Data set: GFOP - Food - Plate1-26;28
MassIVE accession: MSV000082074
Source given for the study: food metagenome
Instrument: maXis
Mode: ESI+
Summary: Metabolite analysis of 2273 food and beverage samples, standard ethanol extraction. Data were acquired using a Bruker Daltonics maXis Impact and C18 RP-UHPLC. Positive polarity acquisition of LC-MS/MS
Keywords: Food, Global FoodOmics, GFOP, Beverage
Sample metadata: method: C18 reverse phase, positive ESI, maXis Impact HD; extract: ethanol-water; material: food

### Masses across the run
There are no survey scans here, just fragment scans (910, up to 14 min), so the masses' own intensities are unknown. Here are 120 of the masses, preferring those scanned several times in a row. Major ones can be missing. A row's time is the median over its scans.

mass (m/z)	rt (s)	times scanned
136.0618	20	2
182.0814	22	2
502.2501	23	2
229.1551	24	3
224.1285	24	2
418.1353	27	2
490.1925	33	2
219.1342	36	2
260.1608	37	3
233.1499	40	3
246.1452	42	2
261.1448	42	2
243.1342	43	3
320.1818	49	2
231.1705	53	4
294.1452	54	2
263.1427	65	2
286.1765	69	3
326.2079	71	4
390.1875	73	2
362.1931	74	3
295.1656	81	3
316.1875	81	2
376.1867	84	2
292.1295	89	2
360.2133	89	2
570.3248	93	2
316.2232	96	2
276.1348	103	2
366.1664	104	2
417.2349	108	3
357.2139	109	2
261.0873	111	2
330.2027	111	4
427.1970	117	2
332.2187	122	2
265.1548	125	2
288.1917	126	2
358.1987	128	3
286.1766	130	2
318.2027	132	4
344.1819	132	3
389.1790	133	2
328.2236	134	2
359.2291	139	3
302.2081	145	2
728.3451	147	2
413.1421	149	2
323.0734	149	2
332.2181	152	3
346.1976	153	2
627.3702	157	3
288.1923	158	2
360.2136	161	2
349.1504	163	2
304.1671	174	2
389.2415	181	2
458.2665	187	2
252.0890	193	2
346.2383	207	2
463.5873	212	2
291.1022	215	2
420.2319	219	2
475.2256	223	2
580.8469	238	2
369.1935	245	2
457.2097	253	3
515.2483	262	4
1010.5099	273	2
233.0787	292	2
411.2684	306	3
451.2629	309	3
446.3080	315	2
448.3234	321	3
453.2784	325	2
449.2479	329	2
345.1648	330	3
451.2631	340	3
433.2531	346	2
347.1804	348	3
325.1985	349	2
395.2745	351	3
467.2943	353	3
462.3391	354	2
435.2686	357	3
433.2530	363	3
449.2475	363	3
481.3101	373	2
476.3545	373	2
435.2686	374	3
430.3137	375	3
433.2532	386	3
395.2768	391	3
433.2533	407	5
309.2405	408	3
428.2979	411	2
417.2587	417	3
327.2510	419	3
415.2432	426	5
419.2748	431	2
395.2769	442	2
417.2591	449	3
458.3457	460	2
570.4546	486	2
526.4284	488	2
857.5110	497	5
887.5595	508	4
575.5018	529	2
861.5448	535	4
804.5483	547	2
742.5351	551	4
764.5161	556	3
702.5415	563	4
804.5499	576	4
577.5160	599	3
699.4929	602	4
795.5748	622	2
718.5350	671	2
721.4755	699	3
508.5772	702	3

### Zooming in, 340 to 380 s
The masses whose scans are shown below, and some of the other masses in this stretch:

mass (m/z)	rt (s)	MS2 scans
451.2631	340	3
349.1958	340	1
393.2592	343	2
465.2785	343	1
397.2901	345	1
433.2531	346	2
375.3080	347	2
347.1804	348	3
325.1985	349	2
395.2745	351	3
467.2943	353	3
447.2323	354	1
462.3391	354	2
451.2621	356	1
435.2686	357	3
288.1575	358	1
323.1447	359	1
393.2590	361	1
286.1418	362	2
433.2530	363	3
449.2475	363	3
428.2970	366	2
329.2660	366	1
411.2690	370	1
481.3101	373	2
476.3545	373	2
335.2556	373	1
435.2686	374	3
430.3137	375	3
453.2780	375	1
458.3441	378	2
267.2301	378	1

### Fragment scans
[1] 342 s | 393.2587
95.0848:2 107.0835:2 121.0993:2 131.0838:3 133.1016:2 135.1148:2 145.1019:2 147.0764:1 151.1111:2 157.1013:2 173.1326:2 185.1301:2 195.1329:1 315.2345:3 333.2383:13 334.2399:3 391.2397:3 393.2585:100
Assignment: Losses from the precursor: C2H4O2 to 333.2383. Likely formula C21H38O5 ([M+Na]+, ion C21H38NaO5+). This scan alone may not settle the call.
Structure candidates for C21H38O5 [M+Na]+, most likely first:
[(2R,4R)-2-acetyloxy-1-hydroxyheptadec-16-en-4-yl] acetate, C=CCCCCCCCCCCCC(CC(CO)OC(C)=O)OC(C)=O 0.07
1,4r-diacetoxy-2r-hydroxy-n-heptadeca-16-ene, C=CCCCCCCCCCCCC(CC(O)COC(C)=O)OC(C)=O 0.03
something else 0.90

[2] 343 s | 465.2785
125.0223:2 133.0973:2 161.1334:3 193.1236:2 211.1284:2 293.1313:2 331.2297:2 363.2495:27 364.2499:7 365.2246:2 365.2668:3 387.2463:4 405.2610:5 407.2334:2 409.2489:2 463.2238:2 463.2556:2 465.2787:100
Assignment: Formula candidates: C25H41N2O4S+ 0.10.

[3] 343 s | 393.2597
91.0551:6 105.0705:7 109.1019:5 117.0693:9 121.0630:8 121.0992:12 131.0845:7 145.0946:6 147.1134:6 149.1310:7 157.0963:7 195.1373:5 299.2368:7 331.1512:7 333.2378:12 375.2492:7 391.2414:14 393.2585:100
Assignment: Losses from the precursor: H2O to 375.2492, C2H4O2 to 333.2378. Likely formula C21H38O5 ([M+Na]+, ion C21H38NaO5+). This scan alone may not settle the call.
Structure candidates for C21H38O5 [M+Na]+, most likely first:
[(2R,4R)-2-acetyloxy-1-hydroxyheptadec-16-en-4-yl] acetate, C=CCCCCCCCCCCCC(CC(CO)OC(C)=O)OC(C)=O 0.07
1,4r-diacetoxy-2r-hydroxy-n-heptadeca-16-ene, C=CCCCCCCCCCCCC(CC(O)COC(C)=O)OC(C)=O 0.03
something else 0.90

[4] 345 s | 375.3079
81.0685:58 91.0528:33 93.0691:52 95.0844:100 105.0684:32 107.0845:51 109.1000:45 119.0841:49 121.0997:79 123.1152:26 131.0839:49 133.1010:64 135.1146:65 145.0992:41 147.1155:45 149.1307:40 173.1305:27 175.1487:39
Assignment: Assigned product ions: 133.1010 C10H13+, 121.0997 C9H13+, 95.0844 C7H11+. Likely formula C21H42O5 ([M+H]+, ion C21H43O5+).

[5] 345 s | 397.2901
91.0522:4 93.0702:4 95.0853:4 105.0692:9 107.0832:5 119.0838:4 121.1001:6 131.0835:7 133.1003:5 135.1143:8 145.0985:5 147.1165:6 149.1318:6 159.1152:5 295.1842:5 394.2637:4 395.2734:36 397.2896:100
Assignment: Elutes with scan 4, and together they fit one molecule, C21H42O5, as [M+H]+ there and [M+Na]+ here. The ion is then C21H42NaO5+.

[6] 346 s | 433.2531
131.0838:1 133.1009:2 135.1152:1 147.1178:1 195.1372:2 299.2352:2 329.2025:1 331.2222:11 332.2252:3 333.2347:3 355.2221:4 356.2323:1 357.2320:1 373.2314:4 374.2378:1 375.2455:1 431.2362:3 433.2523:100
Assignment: Losses from the precursor: C2H4O2 to 373.2314. Likely formula C23H38O6 ([M+Na]+, ion C23H38NaO6+). This scan alone may not settle the call.

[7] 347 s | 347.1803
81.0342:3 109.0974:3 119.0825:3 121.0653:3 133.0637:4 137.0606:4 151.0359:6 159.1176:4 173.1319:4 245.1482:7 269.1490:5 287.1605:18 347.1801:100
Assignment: Losses from the precursor: C2H4O2 to 287.1605. Tentative composition C18H28NaO5+. This ion alone may not settle the call.

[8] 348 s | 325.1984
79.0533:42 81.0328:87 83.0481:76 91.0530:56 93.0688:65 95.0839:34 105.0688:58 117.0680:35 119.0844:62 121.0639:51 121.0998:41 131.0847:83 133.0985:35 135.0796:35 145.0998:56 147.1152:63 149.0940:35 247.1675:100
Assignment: The ion is C18H29O5+.

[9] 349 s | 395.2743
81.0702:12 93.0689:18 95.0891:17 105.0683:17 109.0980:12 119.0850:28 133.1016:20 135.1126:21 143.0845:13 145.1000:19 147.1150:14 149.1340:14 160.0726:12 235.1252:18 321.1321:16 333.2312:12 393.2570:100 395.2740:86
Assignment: By mass alone: 149.1340 C11H17+.

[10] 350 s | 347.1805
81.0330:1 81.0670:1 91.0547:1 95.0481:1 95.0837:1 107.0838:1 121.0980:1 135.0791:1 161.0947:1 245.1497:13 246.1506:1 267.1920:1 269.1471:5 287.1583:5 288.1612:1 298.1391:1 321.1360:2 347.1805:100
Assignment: The ion is C18H28NaO5+. This ion alone may not settle the call.

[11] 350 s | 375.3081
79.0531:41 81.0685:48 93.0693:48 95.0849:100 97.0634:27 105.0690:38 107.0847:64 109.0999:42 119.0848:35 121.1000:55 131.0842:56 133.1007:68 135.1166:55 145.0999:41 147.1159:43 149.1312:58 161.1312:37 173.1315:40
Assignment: Likely formula C21H42O5 ([M+H]+, ion C21H43O5+). This scan alone may not settle the call.

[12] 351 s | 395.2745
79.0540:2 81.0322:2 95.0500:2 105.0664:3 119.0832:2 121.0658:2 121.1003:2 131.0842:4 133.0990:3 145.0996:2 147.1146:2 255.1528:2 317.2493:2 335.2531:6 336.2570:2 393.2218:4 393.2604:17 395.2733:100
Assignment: Losses from the precursor: C2H4O2 to 335.2531.

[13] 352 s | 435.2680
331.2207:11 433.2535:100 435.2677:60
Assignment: Tentative composition C23H40NaO6+. This scan alone may not settle the call.

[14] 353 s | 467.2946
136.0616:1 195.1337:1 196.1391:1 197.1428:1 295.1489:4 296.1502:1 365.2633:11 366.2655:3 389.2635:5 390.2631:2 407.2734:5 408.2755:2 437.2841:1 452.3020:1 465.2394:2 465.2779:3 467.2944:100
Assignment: Losses from the precursor: C2H4O2 to 407.2734. Assigned product ions: 407.2734 C22H40NaO5+, 365.2633 C20H38NaO4+, 295.1489 C14H24NaO5+. Likely formula C24H44O7 ([M+Na]+, ion C24H44NaO7+).

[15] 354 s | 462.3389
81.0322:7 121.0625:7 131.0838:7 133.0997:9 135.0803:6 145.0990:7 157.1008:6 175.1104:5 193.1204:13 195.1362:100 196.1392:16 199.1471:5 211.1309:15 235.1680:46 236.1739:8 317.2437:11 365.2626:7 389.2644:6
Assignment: Comes out with scan 14, and the two masses fit one molecule, C24H44O7, as [M+Na]+ there and [M+NH4]+ here. The ion is then C24H48NO7+.

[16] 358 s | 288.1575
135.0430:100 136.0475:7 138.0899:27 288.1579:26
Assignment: Diagnostic: 135.0430 methylenedioxybenzyl or methoxybenzoyl. Piperanine, C17H21NO3, [M+H]+, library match (level 2). SMILES O=C(C=CCCc1ccc2c(c1)OCO2)N1CCCCC1. Belongs to Organoheterocyclic compounds > Benzodioxoles.

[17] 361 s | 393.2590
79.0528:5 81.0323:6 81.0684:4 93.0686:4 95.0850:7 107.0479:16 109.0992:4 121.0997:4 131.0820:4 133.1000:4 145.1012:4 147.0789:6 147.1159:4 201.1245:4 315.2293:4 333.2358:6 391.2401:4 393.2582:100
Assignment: Losses from the precursor: C2H4O2 to 333.2358. Formula candidates: C18H37N2O7+ 0.14.

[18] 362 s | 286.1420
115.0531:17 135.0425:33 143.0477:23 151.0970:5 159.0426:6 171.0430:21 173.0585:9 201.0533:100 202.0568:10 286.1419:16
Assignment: C17H19NO3, seen as [M+H]+. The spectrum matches Piperine, O=C(C=CC=Cc1ccc2c(c1)OCO2)N1CCCCC1 (MSI level 2). Belongs to Alkaloids and derivatives.

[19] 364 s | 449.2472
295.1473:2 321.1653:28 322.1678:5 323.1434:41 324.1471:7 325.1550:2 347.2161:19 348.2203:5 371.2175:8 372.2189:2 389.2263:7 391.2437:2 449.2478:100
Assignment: Losses from the precursor: C2H4O2 to 389.2263. Formula candidates: C24H37N2O4S+ 0.35.

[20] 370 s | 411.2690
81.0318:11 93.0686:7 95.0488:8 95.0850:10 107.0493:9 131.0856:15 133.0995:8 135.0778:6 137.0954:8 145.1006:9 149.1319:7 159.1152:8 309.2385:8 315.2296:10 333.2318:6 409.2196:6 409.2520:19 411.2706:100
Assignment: No annotation.

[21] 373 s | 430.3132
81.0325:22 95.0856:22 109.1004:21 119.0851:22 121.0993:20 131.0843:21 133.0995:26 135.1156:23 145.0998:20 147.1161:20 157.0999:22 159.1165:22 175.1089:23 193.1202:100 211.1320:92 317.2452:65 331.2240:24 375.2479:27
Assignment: Tentative composition C23H44NO6+. This ion alone may not settle the call.

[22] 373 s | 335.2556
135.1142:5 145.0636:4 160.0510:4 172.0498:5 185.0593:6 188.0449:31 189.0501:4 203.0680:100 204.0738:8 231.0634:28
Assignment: Tentative composition C19H36NaO3+. This ion alone may not settle the call. Much of the strong signal is not assigned to this ion.

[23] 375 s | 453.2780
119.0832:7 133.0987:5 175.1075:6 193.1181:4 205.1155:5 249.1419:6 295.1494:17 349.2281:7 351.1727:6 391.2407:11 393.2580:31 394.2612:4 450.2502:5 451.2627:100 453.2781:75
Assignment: Losses from the precursor: C2H4O2 to 393.2580. Likely formula C23H42O7 ([M+Na]+, ion C23H42NaO7+).

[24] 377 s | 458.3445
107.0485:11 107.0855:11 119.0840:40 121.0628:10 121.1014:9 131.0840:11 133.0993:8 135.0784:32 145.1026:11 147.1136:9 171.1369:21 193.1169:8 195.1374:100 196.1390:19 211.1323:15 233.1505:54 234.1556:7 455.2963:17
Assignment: Tentative composition C25H48NO6+. The call may need more than this one scan.
Structure candidates for C25H44O6 [M+NH4]+, most likely first:
CCCCCCC(C)(C)c1ccc(OCCOCCOCCOCCOCCO)cc1 0.08
CCCCCCCCCc1ccc(OCCOCCOCCOCCOCCO)cc1 0.07
something else 0.85

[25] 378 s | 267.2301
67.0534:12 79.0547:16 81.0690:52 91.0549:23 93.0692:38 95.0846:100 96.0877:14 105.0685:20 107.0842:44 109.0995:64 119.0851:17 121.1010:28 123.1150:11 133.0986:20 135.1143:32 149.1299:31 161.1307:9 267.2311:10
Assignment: The ion is C17H31O2+.

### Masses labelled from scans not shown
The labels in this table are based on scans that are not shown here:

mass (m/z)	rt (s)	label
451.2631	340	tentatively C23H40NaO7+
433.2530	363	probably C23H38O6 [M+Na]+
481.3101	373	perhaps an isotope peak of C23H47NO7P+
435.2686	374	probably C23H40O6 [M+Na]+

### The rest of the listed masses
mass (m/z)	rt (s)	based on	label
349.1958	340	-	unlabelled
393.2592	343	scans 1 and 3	probably C21H38O5 [M+Na]+
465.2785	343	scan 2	unlabelled
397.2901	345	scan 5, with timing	probably [M+Na]+ of the molecule that gives 375.3080 (C21H42O5)
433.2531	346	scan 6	probably C23H38O6 [M+Na]+
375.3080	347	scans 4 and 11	probably C21H42O5 [M+H]+
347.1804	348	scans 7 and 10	tentatively C18H28NaO5+
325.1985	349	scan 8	C18H29O5+
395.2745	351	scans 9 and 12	unlabelled
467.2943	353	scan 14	probably C24H44O7 [M+Na]+
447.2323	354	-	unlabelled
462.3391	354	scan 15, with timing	probably [M+NH4]+ of the molecule that gives 467.2943 (C24H44O7)
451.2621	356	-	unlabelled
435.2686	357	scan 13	tentatively C23H40NaO6+
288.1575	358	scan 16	putatively Piperanine, C17H21NO3 [M+H]+
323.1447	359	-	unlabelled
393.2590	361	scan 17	unlabelled
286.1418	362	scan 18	putatively Piperine, C17H19NO3 [M+H]+
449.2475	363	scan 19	unlabelled
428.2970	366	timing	probably [M+NH4]+ of the molecule that gives 433.2530 (C23H38O6)
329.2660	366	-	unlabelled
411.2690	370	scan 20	unlabelled
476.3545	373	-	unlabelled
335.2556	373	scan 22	tentatively C19H36NaO3+ (the spectrum may be mixed)
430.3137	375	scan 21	tentatively C23H44NO6+
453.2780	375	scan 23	probably C23H42O7 [M+Na]+
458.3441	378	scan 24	tentatively C25H48NO6+
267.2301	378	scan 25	C17H31O2+

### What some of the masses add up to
- At 347 s, 2 masses probably come from one molecule, C21H42O5: 375.3080 [M+H]+ and 397.2901 [M+Na]+.
- At 353 s, 2 masses probably come from one molecule, C24H44O7: 467.2943 [M+Na]+ and 462.3391 [M+NH4]+.
- At 363 s, 2 masses probably come from one molecule, C23H38O6: 433.2530 [M+Na]+ and 428.2970 [M+NH4]+.